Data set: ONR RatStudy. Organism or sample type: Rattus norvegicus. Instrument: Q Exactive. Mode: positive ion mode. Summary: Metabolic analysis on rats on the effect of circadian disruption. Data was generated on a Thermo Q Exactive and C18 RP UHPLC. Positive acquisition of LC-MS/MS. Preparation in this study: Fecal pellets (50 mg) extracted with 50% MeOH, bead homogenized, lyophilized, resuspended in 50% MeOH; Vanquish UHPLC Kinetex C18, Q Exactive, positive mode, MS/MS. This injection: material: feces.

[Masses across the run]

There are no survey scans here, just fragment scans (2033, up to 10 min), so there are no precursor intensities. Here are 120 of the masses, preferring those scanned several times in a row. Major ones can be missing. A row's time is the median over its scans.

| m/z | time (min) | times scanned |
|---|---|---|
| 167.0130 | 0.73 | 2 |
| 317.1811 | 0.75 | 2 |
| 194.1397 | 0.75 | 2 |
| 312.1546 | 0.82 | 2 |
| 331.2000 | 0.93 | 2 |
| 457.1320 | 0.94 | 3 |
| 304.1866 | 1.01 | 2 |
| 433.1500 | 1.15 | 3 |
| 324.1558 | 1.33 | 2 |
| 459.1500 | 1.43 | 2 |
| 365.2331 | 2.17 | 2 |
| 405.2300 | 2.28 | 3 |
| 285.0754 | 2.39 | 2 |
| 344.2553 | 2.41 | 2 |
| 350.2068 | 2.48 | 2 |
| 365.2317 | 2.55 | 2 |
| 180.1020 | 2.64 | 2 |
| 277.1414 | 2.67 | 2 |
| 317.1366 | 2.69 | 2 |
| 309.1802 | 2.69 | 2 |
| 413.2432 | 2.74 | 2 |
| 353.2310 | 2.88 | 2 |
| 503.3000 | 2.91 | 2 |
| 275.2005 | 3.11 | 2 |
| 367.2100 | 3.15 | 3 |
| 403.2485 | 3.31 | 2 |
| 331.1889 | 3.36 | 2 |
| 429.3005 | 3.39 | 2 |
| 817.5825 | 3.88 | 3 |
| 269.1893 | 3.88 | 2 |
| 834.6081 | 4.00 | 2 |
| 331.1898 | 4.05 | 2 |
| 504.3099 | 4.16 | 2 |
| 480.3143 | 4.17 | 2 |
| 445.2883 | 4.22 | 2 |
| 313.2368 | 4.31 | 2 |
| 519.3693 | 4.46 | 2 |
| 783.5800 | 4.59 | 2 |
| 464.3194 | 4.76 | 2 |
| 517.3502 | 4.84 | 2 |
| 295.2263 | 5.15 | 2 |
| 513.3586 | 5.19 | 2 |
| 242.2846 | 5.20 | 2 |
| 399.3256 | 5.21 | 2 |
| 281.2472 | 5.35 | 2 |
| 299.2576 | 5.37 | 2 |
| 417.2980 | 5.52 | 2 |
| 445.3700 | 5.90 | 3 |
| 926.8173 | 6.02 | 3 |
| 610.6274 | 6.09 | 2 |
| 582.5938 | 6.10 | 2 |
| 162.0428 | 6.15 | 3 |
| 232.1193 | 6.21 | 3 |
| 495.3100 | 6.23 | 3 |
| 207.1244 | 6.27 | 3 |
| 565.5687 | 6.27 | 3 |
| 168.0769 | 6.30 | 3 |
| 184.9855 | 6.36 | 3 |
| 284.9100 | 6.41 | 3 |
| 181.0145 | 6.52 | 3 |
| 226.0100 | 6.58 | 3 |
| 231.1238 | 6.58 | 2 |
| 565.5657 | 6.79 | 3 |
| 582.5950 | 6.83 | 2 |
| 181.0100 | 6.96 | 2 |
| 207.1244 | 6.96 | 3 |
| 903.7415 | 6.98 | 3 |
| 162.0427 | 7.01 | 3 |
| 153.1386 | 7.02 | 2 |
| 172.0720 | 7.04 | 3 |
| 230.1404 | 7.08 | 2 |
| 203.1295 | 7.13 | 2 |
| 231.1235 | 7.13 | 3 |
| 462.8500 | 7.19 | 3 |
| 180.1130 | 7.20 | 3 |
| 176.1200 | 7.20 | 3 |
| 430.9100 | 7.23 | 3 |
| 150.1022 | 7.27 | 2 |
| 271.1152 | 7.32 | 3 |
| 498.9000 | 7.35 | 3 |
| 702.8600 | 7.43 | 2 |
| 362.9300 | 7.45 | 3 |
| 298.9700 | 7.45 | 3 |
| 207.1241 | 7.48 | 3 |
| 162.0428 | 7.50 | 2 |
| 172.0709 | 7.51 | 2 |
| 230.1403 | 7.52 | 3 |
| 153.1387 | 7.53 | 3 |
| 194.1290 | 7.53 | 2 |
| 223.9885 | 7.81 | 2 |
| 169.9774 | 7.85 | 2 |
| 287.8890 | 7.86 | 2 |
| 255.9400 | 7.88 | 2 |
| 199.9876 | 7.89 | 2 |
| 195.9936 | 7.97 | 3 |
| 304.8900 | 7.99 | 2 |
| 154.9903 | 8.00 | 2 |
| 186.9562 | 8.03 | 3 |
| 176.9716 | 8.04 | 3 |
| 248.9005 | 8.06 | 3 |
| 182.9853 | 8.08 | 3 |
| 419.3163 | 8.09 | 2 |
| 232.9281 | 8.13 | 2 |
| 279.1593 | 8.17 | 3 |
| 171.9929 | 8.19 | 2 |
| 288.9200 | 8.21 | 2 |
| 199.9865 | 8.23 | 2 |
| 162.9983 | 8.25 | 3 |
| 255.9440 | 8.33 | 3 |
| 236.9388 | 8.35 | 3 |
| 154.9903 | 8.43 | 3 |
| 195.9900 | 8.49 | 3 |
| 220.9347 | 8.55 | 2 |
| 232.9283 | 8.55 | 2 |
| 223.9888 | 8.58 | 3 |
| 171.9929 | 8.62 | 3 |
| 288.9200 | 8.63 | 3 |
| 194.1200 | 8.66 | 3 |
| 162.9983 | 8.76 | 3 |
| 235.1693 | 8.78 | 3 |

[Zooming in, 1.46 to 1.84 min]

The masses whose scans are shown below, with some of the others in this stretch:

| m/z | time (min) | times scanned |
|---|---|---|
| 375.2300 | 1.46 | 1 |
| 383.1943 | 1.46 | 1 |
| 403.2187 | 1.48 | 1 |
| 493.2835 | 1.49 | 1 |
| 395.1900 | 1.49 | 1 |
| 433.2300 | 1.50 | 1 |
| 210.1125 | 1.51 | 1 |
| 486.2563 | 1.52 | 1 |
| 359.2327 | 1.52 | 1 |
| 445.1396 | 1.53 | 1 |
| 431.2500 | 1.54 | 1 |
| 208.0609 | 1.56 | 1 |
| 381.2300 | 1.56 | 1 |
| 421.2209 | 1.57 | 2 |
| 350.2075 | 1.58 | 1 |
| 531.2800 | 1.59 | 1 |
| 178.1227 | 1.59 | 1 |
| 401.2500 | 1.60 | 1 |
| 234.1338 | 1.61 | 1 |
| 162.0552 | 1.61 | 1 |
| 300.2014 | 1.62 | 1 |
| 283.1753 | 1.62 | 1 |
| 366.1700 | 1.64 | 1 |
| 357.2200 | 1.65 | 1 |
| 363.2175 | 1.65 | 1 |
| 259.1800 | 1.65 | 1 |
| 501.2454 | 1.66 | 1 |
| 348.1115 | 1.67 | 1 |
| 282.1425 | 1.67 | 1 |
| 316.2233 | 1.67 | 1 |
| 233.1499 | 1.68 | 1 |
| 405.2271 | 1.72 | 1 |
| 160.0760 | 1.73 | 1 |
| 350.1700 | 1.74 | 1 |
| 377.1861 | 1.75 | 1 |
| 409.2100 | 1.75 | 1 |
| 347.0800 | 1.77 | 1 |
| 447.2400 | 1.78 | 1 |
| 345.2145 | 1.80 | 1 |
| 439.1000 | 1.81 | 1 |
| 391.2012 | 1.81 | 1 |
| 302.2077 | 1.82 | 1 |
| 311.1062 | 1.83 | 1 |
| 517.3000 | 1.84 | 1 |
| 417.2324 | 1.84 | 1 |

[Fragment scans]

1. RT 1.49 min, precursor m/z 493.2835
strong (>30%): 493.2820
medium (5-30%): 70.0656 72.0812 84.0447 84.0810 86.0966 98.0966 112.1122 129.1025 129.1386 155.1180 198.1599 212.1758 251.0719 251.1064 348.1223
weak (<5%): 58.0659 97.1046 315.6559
[M+H]+ of C28H36N4O4; a weak lead is O=C1C2c3cc(ccc3OC2c2ccc(O)cc2)C2CC(O)=NCCCN1CCCCNCCCN2 or something close to it. A better scan would help confirm this.
Chance of each structure for C28H36N4O4 [M+H]+:
  O=C1C2c3cc(ccc3OC2c2ccc(O)cc2)C2CC(O)=NCCCN1CCCCNCCCN2 (30%)
  O=C1CC2NCCCNCCCCN(CCCN1)C(=O)C=Cc1ccc(O)c(c1)Oc1ccc2cc1 (7%)
  O=C1CC2NCCCNCCCCN(CCCN1)C(=O)C1c3c(cccc32)OC1c1ccc(O)cc1 (4%)
  other (59%)
Fragment ions:
  58.0659 = C3H8N+
  70.0656 = C4H8N+
  72.0812 = C4H10N+
  84.0447 = C4H6NO+
  84.0810 = C5H10N+
  86.0966 = C5H12N+
  98.0966 = C6H12N+
  112.1122 = C7H14N+
  129.1025 = C6H13N2O+
  129.1386 = C7H17N2+
  155.1180 = C8H15N2O+
  198.1599 = C10H20N3O+
  212.1758 = C11H22N3O+
  251.0719 = C16H11O3+
  251.1064 = C17H15O2+
  348.1223 = C21H18NO4+
  493.2820 = C28H37N4O4+ (precursor)

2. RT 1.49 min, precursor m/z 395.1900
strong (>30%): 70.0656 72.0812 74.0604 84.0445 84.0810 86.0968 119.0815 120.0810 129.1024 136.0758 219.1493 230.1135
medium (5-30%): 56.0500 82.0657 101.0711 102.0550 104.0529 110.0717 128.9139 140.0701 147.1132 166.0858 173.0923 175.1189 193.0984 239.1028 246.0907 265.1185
Ion formula probably C18H27N4O6+. A better scan would help confirm this.
Fragment ions:
  56.0500 = C3H6N+
  70.0656 = C4H8N+
  72.0812 = C4H10N+
  74.0604 = C3H8NO+
  82.0657 = C5H8N+
  84.0445 = C4H6NO+
  84.0810 = C5H10N+
  86.0968 = C5H12N+
  101.0711 = C4H9N2O+
  102.0550 = C4H8NO2+
  110.0717 = C5H8N3+
  119.0815 = C4H11N2O2+
  120.0810 = C8H10N+
  129.1024 = C6H13N2O+
  136.0758 = C8H10NO+
  140.0701 = C7H10NO2+
  147.1132 = C6H15N2O2+
  166.0858 = C9H12NO2+
  173.0923 = C7H13N2O3+
  175.1189 = C6H15N4O2+
  193.0984 = C10H13N2O2+
  219.1493 = C13H19N2O+
  230.1135 = C9H16N3O4+
  239.1028 = C11H15N2O4+
  246.0907 = C17H12NO+
  265.1185 = C13H17N2O4+

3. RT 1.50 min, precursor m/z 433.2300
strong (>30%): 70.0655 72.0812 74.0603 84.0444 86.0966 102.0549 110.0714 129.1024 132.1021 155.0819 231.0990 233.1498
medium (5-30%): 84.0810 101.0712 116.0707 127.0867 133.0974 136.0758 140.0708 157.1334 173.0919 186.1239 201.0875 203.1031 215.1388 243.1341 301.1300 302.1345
Likely formula C18H32N4O8 ([M+H]+, ion C18H33N4O8+).
Fragment ions:
  70.0655 = C4H8N+
  72.0812 = C4H10N+
  74.0603 = C3H8NO+
  84.0444 = C4H6NO+
  84.0810 = C5H10N+
  86.0966 = C5H12N+
  101.0712 = C4H9N2O+
  102.0549 = C4H8NO2+
  110.0714 = C5H8N3+
  116.0707 = C5H10NO2+
  127.0867 = C6H11N2O+
  129.1024 = C6H13N2O+
  132.1021 = C6H14NO2+
  133.0974 = C5H13N2O2+
  136.0758 = C8H10NO+
  140.0708 = C7H10NO2+
  155.0819 = C7H11N2O2+
  157.1334 = C8H17N2O+
  173.0919 = C7H13N2O3+
  186.1239 = C8H16N3O2+
  201.0875 = C8H13N2O4+
  203.1031 = C8H15N2O4+
  215.1388 = C10H19N2O3+
  231.0990 = C9H15N2O5+
  233.1498 = C10H21N2O4+
  243.1341 = C11H19N2O4+
  302.1345 = C12H20N3O6+

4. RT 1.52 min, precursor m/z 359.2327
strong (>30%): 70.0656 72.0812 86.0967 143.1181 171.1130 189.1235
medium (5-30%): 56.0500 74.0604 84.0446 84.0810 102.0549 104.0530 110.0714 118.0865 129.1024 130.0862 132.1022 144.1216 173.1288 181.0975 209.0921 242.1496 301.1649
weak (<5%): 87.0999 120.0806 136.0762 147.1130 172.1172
Ranked ion formulas (unconfirmed): C21H31N2O3+ 0.61. Top candidate: [M+H]+ of C21H30N2O3. Assuming C21H31N2O3+: fragments: 209.0921 C10H13N2O3+, 189.1235 C8H17N2O3+, 181.0975 C9H13N2O2+, 173.1288 C8H17N2O2+, 171.1130 C8H15N2O2+, 143.1181 C7H15N2O+, 136.0762 C8H10NO+, 132.1022 C6H14NO2+, 130.0862 C6H12NO2+, 129.1024 C6H13N2O+, 120.0806 C8H10N+, 118.0865 C5H12NO2+, 102.0549 C4H8NO2+, 86.0967 C5H12N+, 84.0810 C5H10N+, 84.0446 C4H6NO+, 74.0604 C3H8NO+, 72.0812 C4H10N+, 70.0656 C4H8N+, 56.0500 C3H6N+. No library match.

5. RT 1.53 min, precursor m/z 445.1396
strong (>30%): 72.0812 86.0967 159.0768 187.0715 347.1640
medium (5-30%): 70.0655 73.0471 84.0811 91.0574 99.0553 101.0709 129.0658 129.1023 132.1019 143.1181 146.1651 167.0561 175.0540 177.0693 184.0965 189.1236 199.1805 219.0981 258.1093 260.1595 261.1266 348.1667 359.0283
Ion formula probably C15H30N2O9PS+.
Fragment ions:
  70.0655 = C4H8N+
  72.0812 = C4H10N+
  84.0811 = C5H10N+
  86.0967 = C5H12N+
  91.0574 = C4H11S+
  99.0553 = C4H7N2O+
  101.0709 = C4H9N2O+
  129.0658 = C5H9N2O2+
  129.1023 = C6H13N2O+
  132.1019 = C6H14NO2+
  143.1181 = C7H15N2O+
  159.0768 = C6H11N2O3+
  167.0561 = C5H11O6+
  184.0965 = C9H14NO3+
  189.1236 = C8H17N2O3+
  199.1805 = C11H23N2O+
  347.1640 = C15H27N2O5S+ (loss of H3PO4)

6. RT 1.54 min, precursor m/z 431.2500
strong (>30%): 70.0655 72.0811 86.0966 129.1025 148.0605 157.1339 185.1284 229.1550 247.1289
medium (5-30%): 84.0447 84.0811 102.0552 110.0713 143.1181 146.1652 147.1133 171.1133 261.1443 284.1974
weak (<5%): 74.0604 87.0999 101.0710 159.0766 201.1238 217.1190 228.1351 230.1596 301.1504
Likely formula C19H34N4O7 ([M+H]+, ion C19H35N4O7+).
Fragment ions:
  70.0655 = C4H8N+
  72.0811 = C4H10N+
  74.0604 = C3H8NO+
  84.0447 = C4H6NO+
  84.0811 = C5H10N+
  86.0966 = C5H12N+
  101.0710 = C4H9N2O+
  102.0552 = C4H8NO2+
  110.0713 = C5H8N3+
  129.1025 = C6H13N2O+
  143.1181 = C7H15N2O+
  146.1652 = C7H20N3+
  147.1133 = C6H15N2O2+
  148.0605 = C5H10NO4+
  157.1339 = C8H17N2O+
  159.0766 = C6H11N2O3+
  171.1133 = C8H15N2O2+
  185.1284 = C9H17N2O2+
  201.1238 = C9H17N2O3+
  217.1190 = C9H17N2O4+
  228.1351 = C10H18N3O3+
  229.1550 = C11H21N2O3+
  247.1289 = C10H19N2O5+
  261.1443 = C11H21N2O5+
  284.1974 = C14H26N3O3+
  301.1504 = C12H21N4O5+

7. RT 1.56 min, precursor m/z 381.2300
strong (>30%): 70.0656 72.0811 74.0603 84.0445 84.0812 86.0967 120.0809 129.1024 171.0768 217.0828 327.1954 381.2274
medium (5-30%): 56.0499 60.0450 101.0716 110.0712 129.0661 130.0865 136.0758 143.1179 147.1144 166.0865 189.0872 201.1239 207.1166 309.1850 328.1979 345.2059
Low-mass fragments fit 130.0865 C6H12NO2+, 129.0661 C5H9N2O2+, 120.0809 C8H10N+, 110.0712 C5H8N3+, 101.0716 C4H9N2O+, 86.0967 C5H12N+, 84.0812 C5H10N+, 84.0445 C4H6NO+, 74.0603 C3H8NO+, 72.0811 C4H10N+, 70.0656 C4H8N+, 60.0450 C2H6NO+, 56.0499 C3H6N+. Often a marker: 120.0809 (phenylalanine immonium), 110.0712 (histidine immonium), 86.0967 (leucine or isoleucine immonium); isomers are possible. No confident formula. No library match.

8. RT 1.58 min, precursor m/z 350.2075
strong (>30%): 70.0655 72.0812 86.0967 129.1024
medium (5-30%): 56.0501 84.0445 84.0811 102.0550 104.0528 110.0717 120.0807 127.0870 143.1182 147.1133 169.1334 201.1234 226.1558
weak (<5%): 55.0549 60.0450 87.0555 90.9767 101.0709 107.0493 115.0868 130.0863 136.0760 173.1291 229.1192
Ion formula probably C16H29N3NaO4+. This ion alone may not settle the call.
Fragment ions:
  56.0501 = C3H6N+
  70.0655 = C4H8N+
  72.0812 = C4H10N+
  84.0445 = C4H6NO+
  84.0811 = C5H10N+
  86.0967 = C5H12N+
  102.0550 = C4H8NO2+
  110.0717 = C5H8N3+
  120.0807 = C8H10N+
  127.0870 = C6H11N2O+
  129.1024 = C6H13N2O+
  143.1182 = C7H15N2O+
  147.1133 = C6H15N2O2+
  169.1334 = C9H17N2O+
  201.1234 = C9H17N2O3+

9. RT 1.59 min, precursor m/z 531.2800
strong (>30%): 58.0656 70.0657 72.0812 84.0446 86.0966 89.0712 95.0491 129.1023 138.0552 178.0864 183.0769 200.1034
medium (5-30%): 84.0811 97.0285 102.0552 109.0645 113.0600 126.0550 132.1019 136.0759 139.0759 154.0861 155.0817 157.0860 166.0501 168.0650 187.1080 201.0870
Low-mass fragments fit 138.0552 C7H8NO2+, 136.0759 C8H10NO+, 113.0600 C6H9O2+, 102.0552 C4H8NO2+, 89.0712 C3H9N2O+, 86.0966 C5H12N+, 84.0811 C5H10N+, 84.0446 C4H6NO+, 72.0812 C4H10N+, 70.0657 C4H8N+, 58.0656 C3H8N+. Often a marker: 136.0759 (tyrosine immonium), 86.0966 (leucine or isoleucine immonium), 84.0811 (lysine or pipecolate immonium); isomers are possible. No confident formula. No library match.

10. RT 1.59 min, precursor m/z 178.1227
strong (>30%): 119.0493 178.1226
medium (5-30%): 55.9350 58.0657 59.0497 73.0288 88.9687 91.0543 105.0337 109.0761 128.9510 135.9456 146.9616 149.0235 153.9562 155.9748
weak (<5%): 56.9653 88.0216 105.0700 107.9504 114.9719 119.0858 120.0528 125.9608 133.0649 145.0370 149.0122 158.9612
[M]+ of C11H16NO; best candidate, uncertain: trimethyl(phenacyl)azanium, C[N+](C)(C)CC(=O)c1ccccc1.

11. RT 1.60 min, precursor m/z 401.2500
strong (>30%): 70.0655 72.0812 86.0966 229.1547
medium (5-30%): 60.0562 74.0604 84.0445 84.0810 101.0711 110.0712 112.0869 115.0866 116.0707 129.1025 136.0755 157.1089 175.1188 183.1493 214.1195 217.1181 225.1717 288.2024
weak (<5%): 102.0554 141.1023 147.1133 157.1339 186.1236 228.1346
Low-mass fragments fit 116.0707 C5H10NO2+, 115.0866 C5H11N2O+, 110.0712 C5H8N3+, 101.0711 C4H9N2O+, 86.0966 C5H12N+, 84.0810 C5H10N+, 84.0445 C4H6NO+, 74.0604 C3H8NO+, 72.0812 C4H10N+, 70.0655 C4H8N+. Often a marker: 86.0966 (leucine or isoleucine immonium), 84.0810 (lysine or pipecolate immonium), 70.0655 (proline immonium); isomers are possible. No confident formula. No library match.

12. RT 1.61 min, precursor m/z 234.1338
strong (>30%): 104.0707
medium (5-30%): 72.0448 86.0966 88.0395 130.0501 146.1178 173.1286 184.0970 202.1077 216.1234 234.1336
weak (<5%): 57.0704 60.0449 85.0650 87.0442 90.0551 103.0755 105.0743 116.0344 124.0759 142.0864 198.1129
[M+H]+ of C10H19NO5; best candidate, uncertain: Methyl pantothenate, COC(=O)CCNC(=O)C(O)C(C)(C)CO. Likely class: Carboxylic acids and derivatives.
Chance of each structure for C10H19NO5 [M+H]+:
  Methyl pantothenate, COC(=O)CCNC(=O)C(O)C(C)(C)CO (64%)
  other (36%)
Fragment ions:
  72.0448 = C3H6NO+
  85.0650 = C5H9O+
  86.0966 = C5H12N+
  88.0395 = C3H6NO2+
  103.0755 = C5H11O2+
  104.0707 = C4H10NO2+
  124.0759 = C7H10NO+
  130.0501 = C5H8NO3+
  146.1178 = C7H16NO2+ (loss of C3H4O3)
  184.0970 = C9H14NO3+
  202.1077 = C9H16NO4+ (loss of CH4O)
  216.1234 = C10H18NO4+ (loss of H2O)
  234.1336 = C10H20NO5+ (precursor)

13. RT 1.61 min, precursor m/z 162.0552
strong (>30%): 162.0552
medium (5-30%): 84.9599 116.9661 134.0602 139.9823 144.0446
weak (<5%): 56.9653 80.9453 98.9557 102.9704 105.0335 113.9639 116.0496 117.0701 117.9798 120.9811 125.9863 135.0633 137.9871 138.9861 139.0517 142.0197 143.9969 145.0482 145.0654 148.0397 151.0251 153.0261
Likely formula C9H7NO2 ([M+H]+, ion C9H8NO2+).

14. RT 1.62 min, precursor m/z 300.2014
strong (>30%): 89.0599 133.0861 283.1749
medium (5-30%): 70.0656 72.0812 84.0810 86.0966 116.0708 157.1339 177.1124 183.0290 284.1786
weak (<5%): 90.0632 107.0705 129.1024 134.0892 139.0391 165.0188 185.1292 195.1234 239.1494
C12H26O7, seen as [M+NH4]+; assigned to Hexaethylene glycol, OCCOCCOCCOCCOCCOCCO. Likely class: Organooxygen compounds.
Chance of each structure for C12H26O7 [M+NH4]+:
  Hexaethylene glycol, OCCOCCOCCOCCOCCOCCO (96%)
  other (4%)
Fragment ions:
  89.0599 = C4H9O2+ (piece *CCOCCO)
  133.0861 = C6H13O3+ (piece *CCOCCOCCO)
  283.1749 = C12H27O7+ (loss of NH3)

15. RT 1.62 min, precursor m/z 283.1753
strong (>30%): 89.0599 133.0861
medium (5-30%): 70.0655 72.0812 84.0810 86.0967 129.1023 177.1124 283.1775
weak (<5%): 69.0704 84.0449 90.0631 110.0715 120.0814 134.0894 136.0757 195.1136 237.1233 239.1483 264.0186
Elutes with scan 14, and together they fit one molecule, C12H26O7, as [M+NH4]+ there and [M+H]+ here. Without that clue: Low-mass fragments fit 89.0599 C4H9O2+, 86.0967 C5H12N+, 84.0810 C5H10N+, 72.0812 C4H10N+, 70.0655 C4H8N+. Often a marker: 89.0599 (polyethylene glycol unit); isomers are possible. No confident formula. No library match.

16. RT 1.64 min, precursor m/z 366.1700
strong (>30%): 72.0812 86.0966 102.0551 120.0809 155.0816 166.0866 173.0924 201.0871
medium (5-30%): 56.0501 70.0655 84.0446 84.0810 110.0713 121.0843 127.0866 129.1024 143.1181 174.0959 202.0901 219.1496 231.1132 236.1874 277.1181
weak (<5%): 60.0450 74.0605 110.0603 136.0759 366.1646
Low-mass fragments fit 143.1181 C7H15N2O+, 120.0809 C8H10N+, 102.0551 C4H8NO2+, 86.0966 C5H12N+, 84.0810 C5H10N+, 84.0446 C4H6NO+, 72.0812 C4H10N+, 70.0655 C4H8N+, 56.0501 C3H6N+. Often a marker: 120.0809 (phenylalanine immonium), 86.0966 (leucine or isoleucine immonium), 84.0810 (lysine or pipecolate immonium); isomers are possible. Ranked ion formulas (unconfirmed): C14H28N3O6S+ 0.08. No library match.

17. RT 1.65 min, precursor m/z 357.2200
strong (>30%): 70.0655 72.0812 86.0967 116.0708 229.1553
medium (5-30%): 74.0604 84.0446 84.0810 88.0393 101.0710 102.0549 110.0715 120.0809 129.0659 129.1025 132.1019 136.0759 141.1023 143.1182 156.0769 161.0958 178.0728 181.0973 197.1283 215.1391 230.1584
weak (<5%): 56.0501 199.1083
Low-mass fragments fit 143.1182 C7H15N2O+, 129.1025 C6H13N2O+, 129.0659 C5H9N2O2+, 120.0809 C8H10N+, 116.0708 C5H10NO2+, 102.0549 C4H8NO2+, 101.0710 C4H9N2O+, 88.0393 C3H6NO2+, 86.0967 C5H12N+, 84.0810 C5H10N+, 84.0446 C4H6NO+, 74.0604 C3H8NO+, 72.0812 C4H10N+, 70.0655 C4H8N+. Often a marker: 86.0967 (leucine or isoleucine immonium), 84.0810 (lysine or pipecolate immonium), 70.0655 (proline immonium); isomers are possible. Ranked ion formulas (unconfirmed): C18H33N2O3S+ 0.33. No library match.

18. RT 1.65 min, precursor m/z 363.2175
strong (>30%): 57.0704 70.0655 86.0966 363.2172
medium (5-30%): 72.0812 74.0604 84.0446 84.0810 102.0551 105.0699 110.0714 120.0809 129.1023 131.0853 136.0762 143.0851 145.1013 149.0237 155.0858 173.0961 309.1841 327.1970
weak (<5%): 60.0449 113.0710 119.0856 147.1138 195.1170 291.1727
Neutral losses: 2 H2O to 327.1970. Low-mass fragments fit 155.0858 C12H11+, 145.1013 C11H13+, 143.0851 C11H11+, 136.0762 C8H10NO+, 131.0853 C10H11+, 120.0809 C8H10N+, 119.0856 C9H11+, 113.0710 C5H9N2O+, 105.0699 C8H9+, 102.0551 C4H8NO2+, 86.0966 C5H12N+, 84.0810 C5H10N+, 84.0446 C4H6NO+, 74.0604 C3H8NO+, 72.0812 C4H10N+, 70.0655 C4H8N+, 60.0449 C2H6NO+, 57.0704 C4H9+. Often a marker: 120.0809 (phenylalanine immonium), 86.0966 (leucine or isoleucine immonium), 84.0810 (lysine or pipecolate immonium); isomers are possible. No confident formula. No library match.

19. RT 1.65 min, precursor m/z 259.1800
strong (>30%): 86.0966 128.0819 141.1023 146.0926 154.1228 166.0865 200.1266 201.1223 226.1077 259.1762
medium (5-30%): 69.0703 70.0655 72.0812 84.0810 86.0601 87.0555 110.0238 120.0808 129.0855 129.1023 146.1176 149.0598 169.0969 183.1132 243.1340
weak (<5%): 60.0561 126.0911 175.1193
Low-mass fragments fit 120.0808 C8H10N+, 87.0555 C3H7N2O+, 86.0966 C5H12N+, 86.0601 C4H8NO+, 84.0810 C5H10N+, 72.0812 C4H10N+, 70.0655 C4H8N+, 69.0703 C5H9+. Often a marker: 86.0966 (leucine or isoleucine immonium), 84.0810 (lysine or pipecolate immonium); isomers are possible. No confident formula. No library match.

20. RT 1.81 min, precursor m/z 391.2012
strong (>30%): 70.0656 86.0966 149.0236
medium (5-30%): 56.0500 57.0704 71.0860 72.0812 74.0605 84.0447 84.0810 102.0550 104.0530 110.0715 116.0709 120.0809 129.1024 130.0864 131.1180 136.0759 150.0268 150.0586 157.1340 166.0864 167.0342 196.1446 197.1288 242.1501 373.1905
Low-mass fragments fit 157.1340 C8H17N2O+, 136.0759 C8H10NO+, 120.0809 C8H10N+, 116.0709 C5H10NO2+, 102.0550 C4H8NO2+, 86.0966 C5H12N+, 84.0810 C5H10N+, 84.0447 C4H6NO+, 74.0605 C3H8NO+, 72.0812 C4H10N+, 71.0860 C5H11+, 70.0656 C4H8N+, 57.0704 C4H9+, 56.0500 C3H6N+. Often a marker: 136.0759 (tyrosine immonium), 120.0809 (phenylalanine immonium), 86.0966 (leucine or isoleucine immonium); isomers are possible. Ranked ion formulas (unconfirmed): C16H31N4O5S+ 0.31. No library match.

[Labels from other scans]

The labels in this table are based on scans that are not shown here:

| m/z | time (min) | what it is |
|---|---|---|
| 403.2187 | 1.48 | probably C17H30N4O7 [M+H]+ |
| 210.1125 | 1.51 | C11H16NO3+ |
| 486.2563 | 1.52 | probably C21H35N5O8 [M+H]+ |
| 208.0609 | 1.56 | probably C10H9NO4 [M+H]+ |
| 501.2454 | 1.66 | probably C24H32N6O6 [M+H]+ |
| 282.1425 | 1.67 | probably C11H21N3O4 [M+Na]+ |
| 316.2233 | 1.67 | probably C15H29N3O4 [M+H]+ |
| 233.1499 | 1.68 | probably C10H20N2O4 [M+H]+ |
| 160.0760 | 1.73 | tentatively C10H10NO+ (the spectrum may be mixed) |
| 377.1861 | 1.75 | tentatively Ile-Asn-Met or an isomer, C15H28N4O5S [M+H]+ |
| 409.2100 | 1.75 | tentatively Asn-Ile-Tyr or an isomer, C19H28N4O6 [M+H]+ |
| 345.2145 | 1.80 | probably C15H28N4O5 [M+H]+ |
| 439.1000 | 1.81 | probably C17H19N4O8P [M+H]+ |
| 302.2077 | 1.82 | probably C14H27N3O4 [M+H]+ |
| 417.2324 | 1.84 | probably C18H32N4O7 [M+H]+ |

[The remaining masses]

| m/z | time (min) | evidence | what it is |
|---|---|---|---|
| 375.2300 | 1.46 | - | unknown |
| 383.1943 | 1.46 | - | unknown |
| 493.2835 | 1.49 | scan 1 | tentatively O=C1C2c3cc(ccc3OC2c2ccc(O)cc2)C2CC(O)=NCCCN1CCCCNCCCN2 or an isomer, C28H36N4O4 [M+H]+ |
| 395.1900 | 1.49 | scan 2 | tentatively C18H27N4O6+ |
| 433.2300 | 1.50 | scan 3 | probably C18H32N4O8 [M+H]+ |
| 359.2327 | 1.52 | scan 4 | unknown |
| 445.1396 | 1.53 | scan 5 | tentatively C15H30N2O9PS+ |
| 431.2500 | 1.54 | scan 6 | probably C19H34N4O7 [M+H]+ |
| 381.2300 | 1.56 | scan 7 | unknown |
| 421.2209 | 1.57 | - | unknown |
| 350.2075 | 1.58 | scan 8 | tentatively C16H29N3NaO4+ |
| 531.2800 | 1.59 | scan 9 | unknown |
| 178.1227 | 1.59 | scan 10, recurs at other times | tentatively trimethyl(phenacyl)azanium, C11H16NO [M]+ (perhaps background, or a peak's tail) |
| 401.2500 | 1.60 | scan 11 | unknown |
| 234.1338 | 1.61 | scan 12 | tentatively Methyl pantothenate, C10H19NO5 [M+H]+ |
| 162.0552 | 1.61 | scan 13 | probably C9H7NO2 [M+H]+ |
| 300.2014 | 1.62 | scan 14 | Hexaethylene glycol, C12H26O7 [M+NH4]+, usually a lab contaminant |
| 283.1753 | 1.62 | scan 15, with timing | probably [M+H]+ of the molecule that gives 300.2014 (Hexaethylene glycol), usually a lab contaminant |
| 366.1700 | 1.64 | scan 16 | unknown |
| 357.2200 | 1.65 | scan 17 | unknown |
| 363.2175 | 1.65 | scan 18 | unknown |
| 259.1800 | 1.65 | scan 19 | unknown |
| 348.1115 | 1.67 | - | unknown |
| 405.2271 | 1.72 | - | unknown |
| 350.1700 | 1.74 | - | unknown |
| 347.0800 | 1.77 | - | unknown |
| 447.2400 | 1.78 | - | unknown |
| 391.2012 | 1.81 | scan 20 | unknown |
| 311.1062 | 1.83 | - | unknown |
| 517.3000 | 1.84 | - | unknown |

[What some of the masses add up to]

- At 1.62 min, 2 masses probably come from one molecule, Hexaethylene glycol (C12H26O7), usually a lab contaminant: 300.2014 [M+NH4]+ and 283.1753 [M+H]+.